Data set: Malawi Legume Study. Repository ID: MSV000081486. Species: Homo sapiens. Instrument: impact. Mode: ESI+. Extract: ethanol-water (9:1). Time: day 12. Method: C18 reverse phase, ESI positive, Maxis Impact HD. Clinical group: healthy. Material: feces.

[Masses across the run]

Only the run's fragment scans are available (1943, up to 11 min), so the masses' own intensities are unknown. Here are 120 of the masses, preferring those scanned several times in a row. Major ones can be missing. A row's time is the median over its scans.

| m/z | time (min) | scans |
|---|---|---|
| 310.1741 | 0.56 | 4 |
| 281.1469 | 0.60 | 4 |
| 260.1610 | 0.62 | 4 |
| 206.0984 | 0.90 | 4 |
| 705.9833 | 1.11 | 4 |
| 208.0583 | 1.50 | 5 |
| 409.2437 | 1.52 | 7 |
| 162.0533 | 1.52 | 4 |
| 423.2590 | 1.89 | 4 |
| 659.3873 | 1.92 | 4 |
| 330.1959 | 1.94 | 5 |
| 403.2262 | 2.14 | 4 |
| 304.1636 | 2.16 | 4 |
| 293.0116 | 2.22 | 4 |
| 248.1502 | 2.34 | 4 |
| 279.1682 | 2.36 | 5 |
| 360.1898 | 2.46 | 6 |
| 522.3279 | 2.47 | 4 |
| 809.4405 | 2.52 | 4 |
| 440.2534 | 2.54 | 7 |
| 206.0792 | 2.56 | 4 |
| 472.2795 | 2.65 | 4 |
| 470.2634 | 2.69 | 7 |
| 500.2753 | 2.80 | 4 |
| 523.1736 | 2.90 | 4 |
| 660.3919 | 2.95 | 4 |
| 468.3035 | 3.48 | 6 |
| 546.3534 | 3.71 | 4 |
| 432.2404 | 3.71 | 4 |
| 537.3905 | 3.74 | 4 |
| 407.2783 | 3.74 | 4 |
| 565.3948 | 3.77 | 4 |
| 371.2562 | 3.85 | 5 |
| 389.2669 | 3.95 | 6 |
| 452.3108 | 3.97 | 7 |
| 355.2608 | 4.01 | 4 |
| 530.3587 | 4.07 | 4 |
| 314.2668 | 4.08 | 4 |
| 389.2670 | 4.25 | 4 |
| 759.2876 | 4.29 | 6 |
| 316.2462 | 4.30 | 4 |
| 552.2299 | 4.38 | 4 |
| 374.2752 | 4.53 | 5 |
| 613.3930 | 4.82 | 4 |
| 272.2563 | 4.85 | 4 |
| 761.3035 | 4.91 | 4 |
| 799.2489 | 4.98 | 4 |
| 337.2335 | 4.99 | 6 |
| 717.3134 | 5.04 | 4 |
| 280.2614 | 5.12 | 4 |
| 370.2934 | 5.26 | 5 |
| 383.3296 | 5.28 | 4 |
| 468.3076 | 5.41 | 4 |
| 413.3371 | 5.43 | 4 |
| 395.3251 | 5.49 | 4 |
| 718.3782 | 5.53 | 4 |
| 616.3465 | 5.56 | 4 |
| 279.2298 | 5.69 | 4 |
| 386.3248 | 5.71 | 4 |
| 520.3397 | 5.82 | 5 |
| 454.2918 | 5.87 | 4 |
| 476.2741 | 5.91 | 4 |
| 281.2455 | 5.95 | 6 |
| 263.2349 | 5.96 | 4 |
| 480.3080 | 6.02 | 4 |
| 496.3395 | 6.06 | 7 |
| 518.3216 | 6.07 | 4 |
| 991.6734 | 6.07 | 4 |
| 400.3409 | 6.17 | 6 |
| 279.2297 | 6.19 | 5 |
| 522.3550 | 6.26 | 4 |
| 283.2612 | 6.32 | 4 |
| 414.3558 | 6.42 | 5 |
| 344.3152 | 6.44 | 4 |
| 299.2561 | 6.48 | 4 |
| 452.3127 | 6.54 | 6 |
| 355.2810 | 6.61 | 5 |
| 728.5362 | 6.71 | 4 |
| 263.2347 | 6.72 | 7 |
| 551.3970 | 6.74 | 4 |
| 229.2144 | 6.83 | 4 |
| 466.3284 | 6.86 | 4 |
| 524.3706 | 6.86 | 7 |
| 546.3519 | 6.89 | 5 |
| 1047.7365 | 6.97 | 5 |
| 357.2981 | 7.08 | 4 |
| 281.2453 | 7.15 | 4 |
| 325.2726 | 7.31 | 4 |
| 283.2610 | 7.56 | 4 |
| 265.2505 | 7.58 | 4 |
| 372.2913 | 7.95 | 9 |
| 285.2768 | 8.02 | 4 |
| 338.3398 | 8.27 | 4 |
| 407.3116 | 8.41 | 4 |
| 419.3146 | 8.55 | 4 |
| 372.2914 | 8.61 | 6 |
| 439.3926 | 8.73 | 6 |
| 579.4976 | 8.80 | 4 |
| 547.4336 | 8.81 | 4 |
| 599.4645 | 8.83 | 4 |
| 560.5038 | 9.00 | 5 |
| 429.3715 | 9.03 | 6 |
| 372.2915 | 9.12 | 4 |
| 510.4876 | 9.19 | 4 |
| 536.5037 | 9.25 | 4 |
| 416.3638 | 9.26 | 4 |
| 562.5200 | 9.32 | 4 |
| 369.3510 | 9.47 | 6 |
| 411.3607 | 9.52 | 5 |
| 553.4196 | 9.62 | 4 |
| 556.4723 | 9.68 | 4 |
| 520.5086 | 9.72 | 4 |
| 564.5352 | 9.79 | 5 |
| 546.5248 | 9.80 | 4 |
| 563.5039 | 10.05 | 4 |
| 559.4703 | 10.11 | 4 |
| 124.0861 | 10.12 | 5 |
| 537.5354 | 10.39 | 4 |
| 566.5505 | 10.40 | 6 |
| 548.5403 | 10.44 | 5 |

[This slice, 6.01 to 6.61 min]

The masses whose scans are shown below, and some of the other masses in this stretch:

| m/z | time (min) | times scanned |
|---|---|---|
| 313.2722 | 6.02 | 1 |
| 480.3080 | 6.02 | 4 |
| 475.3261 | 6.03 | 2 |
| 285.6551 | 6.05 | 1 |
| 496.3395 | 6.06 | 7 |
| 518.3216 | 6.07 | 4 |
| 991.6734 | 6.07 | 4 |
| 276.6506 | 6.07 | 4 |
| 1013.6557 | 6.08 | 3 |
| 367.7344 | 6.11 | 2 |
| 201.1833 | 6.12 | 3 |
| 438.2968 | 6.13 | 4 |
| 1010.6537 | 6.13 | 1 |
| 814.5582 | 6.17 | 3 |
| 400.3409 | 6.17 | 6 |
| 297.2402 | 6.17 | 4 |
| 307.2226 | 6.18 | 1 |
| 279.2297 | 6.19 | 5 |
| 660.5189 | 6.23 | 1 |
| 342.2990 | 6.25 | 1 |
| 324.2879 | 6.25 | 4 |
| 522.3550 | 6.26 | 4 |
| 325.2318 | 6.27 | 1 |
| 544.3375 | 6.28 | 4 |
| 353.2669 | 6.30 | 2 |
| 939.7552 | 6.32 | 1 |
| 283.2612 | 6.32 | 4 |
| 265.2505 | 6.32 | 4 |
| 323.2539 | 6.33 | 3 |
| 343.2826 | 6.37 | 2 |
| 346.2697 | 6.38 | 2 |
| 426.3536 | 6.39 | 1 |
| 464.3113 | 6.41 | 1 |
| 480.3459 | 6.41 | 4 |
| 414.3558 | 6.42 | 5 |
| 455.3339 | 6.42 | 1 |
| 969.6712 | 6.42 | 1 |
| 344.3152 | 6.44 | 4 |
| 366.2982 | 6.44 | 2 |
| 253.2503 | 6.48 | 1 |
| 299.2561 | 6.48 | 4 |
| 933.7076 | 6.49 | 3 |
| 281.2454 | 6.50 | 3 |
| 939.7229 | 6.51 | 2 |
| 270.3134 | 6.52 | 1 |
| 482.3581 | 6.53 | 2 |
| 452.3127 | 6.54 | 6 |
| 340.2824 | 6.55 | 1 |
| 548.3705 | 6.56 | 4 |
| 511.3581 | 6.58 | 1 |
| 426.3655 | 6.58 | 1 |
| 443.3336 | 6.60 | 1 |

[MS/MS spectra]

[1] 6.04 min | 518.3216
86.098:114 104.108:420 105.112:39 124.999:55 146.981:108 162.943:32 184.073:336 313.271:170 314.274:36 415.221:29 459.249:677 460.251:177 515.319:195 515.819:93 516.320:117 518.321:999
C24H50NO7P, [M+Na]+: LPC 16:0 or an isomer (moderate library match).
Peak assignments:
- 86.098 C5H12N+
- 104.108 C5H14NO+
- 146.981 C2H5NaO4P+
- 313.271 C19H37O3+
- 415.221 C19H37NaO6P+
- 459.249 C21H41NaO7P+ (C3H9N lost)
- 518.321 precursor

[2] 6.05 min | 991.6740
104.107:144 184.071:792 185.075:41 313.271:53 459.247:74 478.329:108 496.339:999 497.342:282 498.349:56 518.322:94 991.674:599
Appears at about the same time as scan 1, and the two masses fit one molecule, C24H50NO7P, as [M+Na]+ there and [2M+H]+ here. The ion is then C48H101N2O14P2+.
Peak assignments:
- 104.107 C5H14NO+
- 184.071 C5H15NO4P+
- 313.271 C19H37O3+
- 991.674 precursor

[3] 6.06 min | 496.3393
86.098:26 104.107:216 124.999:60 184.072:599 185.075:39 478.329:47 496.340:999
Appears at about the same time as scan 1, and together they fit one molecule, C24H50NO7P, as [M+Na]+ there and [M+H]+ here. LPC 16:0, C24H50NO7P, [M+H]+; lysophosphatidylcholine by its class-specific fragments. Branching and the place of the chain on the backbone are not determined.
Peak assignments:
- 86.098 C5H12N+
- 104.107 C5H14NO+
- 124.999 C2H6O4P+
- 184.072 C5H15NO4P+
- 478.329 C24H49NO6P+ (H2O lost)
- 496.340 precursor

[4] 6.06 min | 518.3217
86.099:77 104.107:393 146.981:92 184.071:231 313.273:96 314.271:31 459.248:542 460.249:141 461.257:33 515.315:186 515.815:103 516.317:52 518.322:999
Comes out with scan 3, and the two masses fit one molecule, C24H50NO7P, as [M+H]+ there and [M+Na]+ here. Level 3: C24H50NO7P | [M+Na]+ | LPC 16:0 or isomer.
Peak assignments:
- 104.107 C5H14NO+
- 146.981 C2H5NaO4P+
- 313.273 C19H37O3+
- 459.248 C21H41NaO7P+ (C3H9N lost)
- 518.322 precursor

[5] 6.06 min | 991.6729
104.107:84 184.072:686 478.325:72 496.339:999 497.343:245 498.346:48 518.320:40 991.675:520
Elutes with scan 3, and the two masses fit one molecule, C24H50NO7P, as [M+H]+ there and [2M+H]+ here. The ion is then C48H101N2O14P2+.
Peak assignments:
- 104.107 C5H14NO+
- 184.072 C5H15NO4P+
- 991.675 precursor

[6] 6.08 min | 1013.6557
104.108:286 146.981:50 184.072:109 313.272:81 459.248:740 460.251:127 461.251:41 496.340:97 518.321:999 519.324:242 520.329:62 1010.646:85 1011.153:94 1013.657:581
Comes out with scan 3, and together they fit one molecule, C24H50NO7P, as [M+H]+ there and [2M+Na]+ here. That would make the ion C48H100N2NaO14P2+.
Peak assignments:
- 104.108 C5H14NO+
- 1013.657 precursor

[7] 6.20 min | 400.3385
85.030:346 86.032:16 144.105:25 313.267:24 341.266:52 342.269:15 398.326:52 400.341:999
Ion formula C23H46NO4+; adduct and structure open. (p = 0.98). Likely class: Fatty Acyls.
Peak assignments:
- 85.030 C4H5O2+
- 341.266 C20H37O4+ (C3H9N lost)
- 400.341 precursor

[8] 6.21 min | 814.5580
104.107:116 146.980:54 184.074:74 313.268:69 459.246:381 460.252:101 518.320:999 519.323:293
Best ion formula, uncertain: C44H81NO10P+. A better scan would help confirm this. (p = 0.79).
Peak assignments:
- 104.107 C5H14NO+
- 459.246 C23H40O7P+
- 518.320 C26H49NO7P+
Chance of each structure:
- p-isopgf2-pc, CCCCCCCCCCCCCCCC(=O)OCC(COP(=O)([O-])OCC[N+](C)(C)C)OC(=O)CCCC=CCC1C(O)CC(O)C1C=CC(O)CCCCC as [M+H-H2O]+ 11%
- CCCCCCCCCCCCCCC=COCC(COP(=O)([O-])OCC[N+](C)(C)C)OC(=O)CCCC=CCC1C(=O)CC(O)C1C=CC(O)CCCCC as [M+H]+ 5%
- CCCCCCCCCCCCCCC=COCC(COP(=O)([O-])OCC[N+](C)(C)C)OC(=O)CCCC=CCC1C(O)CC(=O)C1C=CC(O)CCCCC as [M+H]+ 4%
- CCCCCCCCCCCCCCC=COC(COC(=O)CCCC=CCC1C(=O)CC(O)C1C=CC(O)CCCCC)COP(=O)([O-])OCC[N+](C)(C)C as [M+H]+ 3%
- none of these 77%

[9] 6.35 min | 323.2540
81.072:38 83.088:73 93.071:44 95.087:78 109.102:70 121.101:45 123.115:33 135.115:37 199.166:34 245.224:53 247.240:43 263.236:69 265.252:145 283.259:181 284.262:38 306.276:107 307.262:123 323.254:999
Ion formula C20H35O3+; adduct and structure open. A better scan would help confirm this. (p = 0.92).
Peak assignments:
- 93.071 C7H9+
- 95.087 C7H11+
- 109.102 C8H13+
- 121.101 C9H13+
- 123.115 C9H15+
- 135.115 C10H15+
- 199.166 C12H23O2+
- 245.224 C18H29+ (C2H6O3 lost)
- 247.240 C18H31+ (C2H4O3 lost)
- 263.236 C18H31O+ (C2H4O2 lost)
- 265.252 C18H33O+ (C2H2O2 lost)
- 323.254 precursor
Chance of each structure for C20H34O3 [M+H]+:
- oxiren-2-yl (Z)-octadec-9-enoate, CCCCCCCCC=CCCCCCCCC(=O)OC1=CO1 19%
- 3-[(E)-hexadec-1-enyl]oxolane-2,5-dione, CCCCCCCCCCCCCCC=CC1CC(=O)OC1=O 9%
- 3-hexadec-8-enyloxolane-2,5-dione, CCCCCCCC=CCCCCCCCC1CC(=O)OC1=O 3%
- none of these 69%

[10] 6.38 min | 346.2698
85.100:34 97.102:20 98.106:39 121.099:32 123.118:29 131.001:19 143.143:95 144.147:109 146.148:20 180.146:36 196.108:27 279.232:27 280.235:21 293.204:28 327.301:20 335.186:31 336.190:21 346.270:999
Best ion formula, uncertain: C22H36NO2+. A better scan would help confirm this.

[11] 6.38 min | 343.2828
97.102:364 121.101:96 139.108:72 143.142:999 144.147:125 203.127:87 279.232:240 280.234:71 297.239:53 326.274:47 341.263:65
Best ion formula, uncertain: C20H39O4+. (p = 0.57).
Peak assignments:
- 97.102 C7H13+
- 121.101 C9H13+
- 143.142 C9H19O+
- 203.127 C10H19O4+
- 279.232 C18H31O2+
- 297.239 C18H33O3+ (C2H6O lost)
Chance of each structure for C20H38O4 [M+H]+:
- 1-O-ethyl 10-O-octyl decanedioate, CCCCCCCCOC(=O)CCCCCCCCC(=O)OCC 33%
- none of these 67%

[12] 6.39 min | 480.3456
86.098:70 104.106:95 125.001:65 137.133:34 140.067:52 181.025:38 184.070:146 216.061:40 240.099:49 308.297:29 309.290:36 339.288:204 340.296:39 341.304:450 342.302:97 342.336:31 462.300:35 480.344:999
A weak lead: LPC O-16:1, C24H50NO6P, [M+H]+. A better scan would help confirm this. (p = 0.68).
Peak assignments:
- 86.098 C5H12N+
- 104.106 C5H14NO+
- 125.001 C2H6O4P+
- 137.133 C10H17+
- 181.025 C5H10O5P+
- 216.061 C5H15NO6P+
- 308.297 C20H38NO+
- 339.288 C21H39O3+
- 341.304 C21H41O3+
- 342.302 C20H40NO3+
- 342.336 C21H44NO2+
- 480.344 precursor

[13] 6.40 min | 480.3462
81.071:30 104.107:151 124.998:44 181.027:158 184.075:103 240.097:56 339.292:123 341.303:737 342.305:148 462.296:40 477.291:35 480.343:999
Likely formula C24H50NO6P ([M+H]+, ion C24H51NO6P+). A better scan would help confirm this. (p = 0.71).
Peak assignments:
- 81.071 C6H9+
- 104.107 C5H14NO+
- 124.998 C2H6O4P+
- 240.097 C8H19NO5P+
- 339.292 C21H39O3+
- 341.303 C21H41O3+
- 480.343 precursor

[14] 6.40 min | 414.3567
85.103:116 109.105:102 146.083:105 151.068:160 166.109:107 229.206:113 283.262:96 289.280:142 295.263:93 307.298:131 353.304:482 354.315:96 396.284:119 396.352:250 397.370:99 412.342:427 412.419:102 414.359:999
Best ion formula, uncertain: C24H48NO4+.

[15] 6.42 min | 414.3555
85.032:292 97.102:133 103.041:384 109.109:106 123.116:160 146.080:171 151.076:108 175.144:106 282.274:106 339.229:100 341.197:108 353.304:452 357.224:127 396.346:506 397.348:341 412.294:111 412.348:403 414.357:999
Best ion formula, uncertain: C24H48NO4+.

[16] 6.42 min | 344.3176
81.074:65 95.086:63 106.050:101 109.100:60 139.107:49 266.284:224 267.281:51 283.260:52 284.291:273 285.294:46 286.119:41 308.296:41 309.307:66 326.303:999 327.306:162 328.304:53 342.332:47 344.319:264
A weak lead: Cer 20:0;O2, C20H41NO3, [M+H]+. (p = 0.56).
Peak assignments:
- 95.086 C7H11+
- 106.050 C3H8NO3+
- 109.100 C8H13+
- 266.284 C18H36N+ (C2H6O3 lost)
- 283.260 C18H35O2+ (C2H7NO lost)
- 284.291 C18H38NO+ (C2H4O2 lost)
- 308.296 C20H38NO+ (2 H2O lost)
- 326.303 C20H40NO2+ (H2O lost)
- 344.319 precursor

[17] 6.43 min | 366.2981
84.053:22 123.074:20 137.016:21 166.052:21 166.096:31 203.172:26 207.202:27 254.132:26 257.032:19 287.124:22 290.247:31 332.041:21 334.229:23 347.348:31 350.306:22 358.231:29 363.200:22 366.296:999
Appears at about the same time as scan 16, and the two masses fit one molecule, C20H41NO3, as [M+H]+ there and [M+Na]+ here. That would make the ion C20H41NNaO3+.

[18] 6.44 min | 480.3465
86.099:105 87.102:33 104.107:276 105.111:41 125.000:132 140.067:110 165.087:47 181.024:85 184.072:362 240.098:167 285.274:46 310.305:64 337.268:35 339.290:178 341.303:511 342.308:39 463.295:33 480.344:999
Likely formula C24H50NO6P ([M+H]+, ion C24H51NO6P+). (p = 0.72). Likely class: Glycerophospholipids. A better scan would help confirm this.
Peak assignments:
- 104.107 C5H14NO+
- 125.000 C2H6O4P+
- 181.024 C5H10O5P+
- 184.072 C5H15NO4P+
- 240.098 C8H19NO5P+
- 339.290 C21H39O3+
- 341.303 C21H41O3+
- 480.344 precursor

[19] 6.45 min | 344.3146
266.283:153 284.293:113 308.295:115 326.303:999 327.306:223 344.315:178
Probably Cer 20:0;O2, C20H41NO3, as [M+H]+. (p = 0.89).
Peak assignments:
- 266.283 C18H36N+ (C2H6O3 lost)
- 284.293 C18H38NO+ (C2H4O2 lost)
- 308.295 C20H38NO+ (2 H2O lost)
- 326.303 C20H40NO2+ (H2O lost)
- 344.315 precursor

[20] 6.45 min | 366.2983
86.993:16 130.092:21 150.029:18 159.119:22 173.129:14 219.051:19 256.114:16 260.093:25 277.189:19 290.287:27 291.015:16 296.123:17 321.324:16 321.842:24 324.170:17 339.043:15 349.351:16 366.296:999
Appears at about the same time as scan 19, and together they fit one molecule, C20H41NO3, as [M+H]+ there and [M+Na]+ here. That would make the ion C20H41NNaO3+.

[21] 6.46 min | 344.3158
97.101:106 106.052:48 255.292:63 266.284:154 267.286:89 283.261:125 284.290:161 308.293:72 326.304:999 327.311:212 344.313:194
Probably Cer 20:0;O2, C20H41NO3, as [M+H]+. (p = 0.85).
Peak assignments:
- 97.101 C7H13+
- 266.284 C18H36N+ (C2H6O3 lost)
- 283.261 C18H35O2+ (C2H7NO lost)
- 308.293 C20H38NO+ (2 H2O lost)
- 326.304 C20H40NO2+ (H2O lost)
- 344.313 precursor

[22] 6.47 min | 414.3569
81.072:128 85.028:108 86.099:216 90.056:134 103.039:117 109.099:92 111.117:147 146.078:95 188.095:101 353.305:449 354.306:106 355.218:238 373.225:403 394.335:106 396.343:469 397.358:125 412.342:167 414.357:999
Best ion formula, uncertain: C24H48NO4+.

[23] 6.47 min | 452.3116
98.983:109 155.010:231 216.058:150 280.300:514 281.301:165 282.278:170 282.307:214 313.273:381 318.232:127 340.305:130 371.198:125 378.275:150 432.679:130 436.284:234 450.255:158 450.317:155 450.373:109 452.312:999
Best ion formula, uncertain: C22H47NO6P+. A better scan would help confirm this. (p = 0.79).
Peak assignments:
- 98.983 H4O4P+
- 155.010 C3H8O5P+
- 280.300 C19H38N+
- 282.278 C18H36NO+
- 313.273 C19H37O3+
- 378.275 C19H41NO4P+ (C3H6O2 lost)
- 436.284 C21H43NO6P+ (CH4 lost)
- 452.312 precursor

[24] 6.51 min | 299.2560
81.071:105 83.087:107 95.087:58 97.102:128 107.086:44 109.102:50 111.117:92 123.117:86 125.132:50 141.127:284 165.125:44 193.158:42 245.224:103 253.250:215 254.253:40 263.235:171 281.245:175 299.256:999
Ion formula C18H35O3+; adduct and structure open. (p = 1.00).
Peak assignments:
- 81.071 C6H9+
- 83.087 C6H11+
- 95.087 C7H11+
- 97.102 C7H13+
- 107.086 C8H11+
- 109.102 C8H13+
- 111.117 C8H15+
- 123.117 C9H15+
- 125.132 C9H17+
- 141.127 C9H17O+
- 245.224 C18H29+ (3 H2O lost)
- 253.250 C17H33O+ (CH2O2 lost)
- 263.235 C18H31O+ (2 H2O lost)
- 281.245 C18H33O2+ (H2O lost)
- 299.256 precursor

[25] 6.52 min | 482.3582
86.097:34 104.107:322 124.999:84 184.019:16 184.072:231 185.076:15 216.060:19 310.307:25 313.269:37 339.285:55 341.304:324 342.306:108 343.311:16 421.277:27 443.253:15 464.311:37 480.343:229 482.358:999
Probably LPC O-16:0, C24H52NO6P, as [M+H]+. (p = 0.71).
Peak assignments:
- 86.097 C5H12N+
- 104.107 C5H14NO+
- 124.999 C2H6O4P+
- 184.072 C5H15NO4P+
- 216.060 C5H15NO6P+
- 310.307 C20H40NO+
- 313.269 C19H37O3+
- 339.285 C21H39O3+
- 341.304 C21H41O3+
- 482.358 precursor

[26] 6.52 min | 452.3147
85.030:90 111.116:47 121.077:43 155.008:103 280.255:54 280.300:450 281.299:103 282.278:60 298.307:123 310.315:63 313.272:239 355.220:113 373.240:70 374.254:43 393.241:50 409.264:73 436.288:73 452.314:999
Best ion formula, uncertain: C22H47NO6P+. A better scan would help confirm this. (p = 0.78).
Peak assignments:
- 111.116 C8H15+
- 280.300 C19H38N+
- 282.278 C18H36NO+
- 298.307 C19H40NO+
- 313.272 C19H37O3+
- 355.220 C16H36O6P+ (C6H11N lost)
- 393.241 C19H38O6P+ (C3H9N lost)
- 452.314 precursor

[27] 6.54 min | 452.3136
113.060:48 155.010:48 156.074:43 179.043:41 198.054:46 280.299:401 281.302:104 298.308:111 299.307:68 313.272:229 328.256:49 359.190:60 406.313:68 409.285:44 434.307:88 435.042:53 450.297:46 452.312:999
Best ion formula, uncertain: C22H47NO6P+. A better scan would help confirm this. (p = 0.77).
Peak assignments:
- 113.060 C6H9O2+
- 155.010 C3H8O5P+
- 280.299 C19H38N+
- 298.308 C19H40NO+
- 313.272 C19H37O3+
- 452.312 precursor

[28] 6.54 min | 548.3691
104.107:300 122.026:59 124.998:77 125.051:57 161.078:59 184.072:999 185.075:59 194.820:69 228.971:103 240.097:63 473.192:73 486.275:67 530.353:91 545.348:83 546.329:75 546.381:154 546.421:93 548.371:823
LPC 20:2, C28H54NO7P, [M+H]+; lysophosphatidylcholine by its class-specific fragments.
Peak assignments:
- 104.107 C5H14NO+
- 124.998 C2H6O4P+
- 184.072 C5H15NO4P+
- 240.097 C8H19NO5P+
- 530.353 C28H53NO6P+ (H2O lost)
- 548.371 precursor

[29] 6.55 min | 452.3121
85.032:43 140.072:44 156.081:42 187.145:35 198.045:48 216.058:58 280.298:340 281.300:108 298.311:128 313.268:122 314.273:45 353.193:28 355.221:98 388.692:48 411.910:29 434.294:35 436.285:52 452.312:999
Best ion formula, uncertain: C22H47NO6P+. A better scan would help confirm this. (p = 0.77).
Peak assignments:
- 140.072 C7H10NO2+
- 156.081 C11H10N+
- 280.298 C19H38N+
- 298.311 C19H40NO+
- 355.221 C16H36O6P+ (C6H11N lost)
- 436.285 C21H43NO6P+ (CH4 lost)
- 452.312 precursor

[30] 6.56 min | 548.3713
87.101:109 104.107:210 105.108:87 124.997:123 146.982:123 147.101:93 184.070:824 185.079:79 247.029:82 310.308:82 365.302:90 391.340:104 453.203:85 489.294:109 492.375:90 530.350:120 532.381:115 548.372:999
A weak lead: LPC 20:2, C28H54NO7P, [M+H]+. (p = 0.64).
Peak assignments:
- 104.107 C5H14NO+
- 147.101 C7H15O3+
- 185.079 C9H13O4+
- 310.308 C20H40NO+
- 365.302 C23H41O3+
- 489.294 C25H46O7P+ (C3H9N lost)
- 492.375 C26H55NO5P+ (C2O2 lost)
- 548.372 precursor

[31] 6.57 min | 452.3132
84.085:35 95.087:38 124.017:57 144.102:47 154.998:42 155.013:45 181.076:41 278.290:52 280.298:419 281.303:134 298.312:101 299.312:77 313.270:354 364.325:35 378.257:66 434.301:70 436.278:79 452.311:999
Best ion formula, uncertain: C22H47NO6P+. A better scan would help confirm this. (p = 0.68).
Peak assignments:
- 95.087 C7H11+
- 144.102 C7H14NO2+
- 280.298 C19H38N+
- 298.312 C19H40NO+
- 313.270 C19H37O3+
- 434.301 C22H45NO5P+ (H2O lost)
- 436.278 C21H43NO6P+ (CH4 lost)
- 452.311 precursor

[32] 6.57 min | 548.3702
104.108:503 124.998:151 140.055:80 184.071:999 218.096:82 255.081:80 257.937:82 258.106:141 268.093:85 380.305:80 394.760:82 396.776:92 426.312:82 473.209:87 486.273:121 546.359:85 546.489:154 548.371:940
A weak lead: LPC 20:2, C28H54NO7P, [M+H]+. (p = 0.64).
Peak assignments:
- 104.108 C5H14NO+
- 124.998 C2H6O4P+
- 184.071 C5H15NO4P+
- 268.093 C9H19NO6P+
- 426.312 C24H45NO3P+
- 548.371 precursor

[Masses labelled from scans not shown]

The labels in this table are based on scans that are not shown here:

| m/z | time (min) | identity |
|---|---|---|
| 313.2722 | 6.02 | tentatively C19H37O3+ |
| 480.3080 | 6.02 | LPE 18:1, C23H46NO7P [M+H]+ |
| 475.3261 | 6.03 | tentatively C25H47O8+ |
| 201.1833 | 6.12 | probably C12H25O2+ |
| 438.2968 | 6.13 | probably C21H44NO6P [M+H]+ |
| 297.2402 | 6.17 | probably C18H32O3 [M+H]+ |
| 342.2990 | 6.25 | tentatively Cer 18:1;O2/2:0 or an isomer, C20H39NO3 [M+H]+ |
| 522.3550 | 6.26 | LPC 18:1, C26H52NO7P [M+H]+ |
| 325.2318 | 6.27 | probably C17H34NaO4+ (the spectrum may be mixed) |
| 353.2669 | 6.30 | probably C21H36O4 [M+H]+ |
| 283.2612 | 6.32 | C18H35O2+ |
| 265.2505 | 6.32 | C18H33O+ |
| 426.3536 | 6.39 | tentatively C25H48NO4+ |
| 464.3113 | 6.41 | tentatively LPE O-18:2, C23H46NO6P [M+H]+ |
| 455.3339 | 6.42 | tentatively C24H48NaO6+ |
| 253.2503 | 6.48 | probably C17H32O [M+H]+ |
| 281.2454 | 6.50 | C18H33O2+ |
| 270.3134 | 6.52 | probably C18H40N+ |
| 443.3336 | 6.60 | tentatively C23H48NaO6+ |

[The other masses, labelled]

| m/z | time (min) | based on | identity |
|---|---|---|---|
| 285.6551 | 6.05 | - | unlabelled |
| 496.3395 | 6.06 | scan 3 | LPC 16:0, C24H50NO7P [M+H]+ |
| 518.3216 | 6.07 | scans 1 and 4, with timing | probably [M+Na]+ of the molecule that gives 496.3395 (LPC 16:0) |
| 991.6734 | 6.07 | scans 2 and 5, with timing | probably [2M+H]+ of the molecule that gives 496.3395 (LPC 16:0) |
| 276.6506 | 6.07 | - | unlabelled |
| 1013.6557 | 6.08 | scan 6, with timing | probably [2M+Na]+ of the molecule that gives 496.3395 (LPC 16:0) |
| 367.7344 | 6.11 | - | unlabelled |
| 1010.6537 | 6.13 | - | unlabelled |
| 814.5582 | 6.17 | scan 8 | tentatively C44H81NO10P+ |
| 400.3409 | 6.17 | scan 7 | C23H46NO4+ |
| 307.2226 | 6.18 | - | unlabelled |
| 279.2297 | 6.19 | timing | probably [M+H-H2O]+ of the molecule that gives 297.2402 (C18H32O3) |
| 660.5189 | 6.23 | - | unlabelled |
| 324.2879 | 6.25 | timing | probably [M+H-H2O]+ of the molecule that gives 342.2990 (tentatively Cer 18:1;O2/2:0 or an isomer) |
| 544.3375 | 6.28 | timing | probably [M+Na]+ of the molecule that gives 522.3550 (LPC 18:1) |
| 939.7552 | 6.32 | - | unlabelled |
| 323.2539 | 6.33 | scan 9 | probably C20H35O3+ |
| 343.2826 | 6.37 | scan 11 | tentatively C20H39O4+ |
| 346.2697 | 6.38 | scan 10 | tentatively C22H36NO2+ |
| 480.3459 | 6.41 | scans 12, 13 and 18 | tentatively LPC O-16:1, C24H50NO6P [M+H]+ |
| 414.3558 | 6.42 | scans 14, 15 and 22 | tentatively C24H48NO4+ |
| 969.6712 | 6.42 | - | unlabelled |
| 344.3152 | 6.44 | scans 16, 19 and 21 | likely Cer 20:0;O2, C20H41NO3 [M+H]+ |
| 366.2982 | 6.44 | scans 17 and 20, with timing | probably [M+Na]+ of the molecule that gives 344.3152 (likely Cer 20:0;O2) |
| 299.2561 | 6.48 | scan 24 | C18H35O3+ |
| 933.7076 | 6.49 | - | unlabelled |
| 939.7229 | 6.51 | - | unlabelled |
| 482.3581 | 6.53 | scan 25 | likely LPC O-16:0, C24H52NO6P [M+H]+ |
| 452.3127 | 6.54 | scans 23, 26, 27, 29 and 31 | tentatively C22H47NO6P+ |
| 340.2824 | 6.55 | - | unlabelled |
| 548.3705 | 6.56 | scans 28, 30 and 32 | LPC 20:2, C28H54NO7P [M+H]+ |
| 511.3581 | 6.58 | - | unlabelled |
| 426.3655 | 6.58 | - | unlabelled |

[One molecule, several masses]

- At 6.06 min, 4 masses probably come from one molecule, LPC 16:0 (C24H50NO7P): 496.3395 [M+H]+, 518.3216 [M+Na]+, 991.6734 [2M+H]+ and 1013.6557 [2M+Na]+.
- At 6.17 min, 2 masses probably come from one molecule, C18H32O3: 297.2402 [M+H]+ and 279.2297 [M+H-H2O]+.
- At 6.25 min, 2 masses probably come from one molecule, tentatively Cer 18:1;O2/2:0 or an isomer (C20H39NO3): 342.2990 [M+H]+ and 324.2879 [M+H-H2O]+.
- At 6.26 min, 2 masses probably come from one molecule, LPC 18:1 (C26H52NO7P): 522.3550 [M+H]+ and 544.3375 [M+Na]+.
- At 6.44 min, 2 masses probably come from one molecule, likely Cer 20:0;O2 (C20H41NO3): 344.3152 [M+H]+ and 366.2982 [M+Na]+.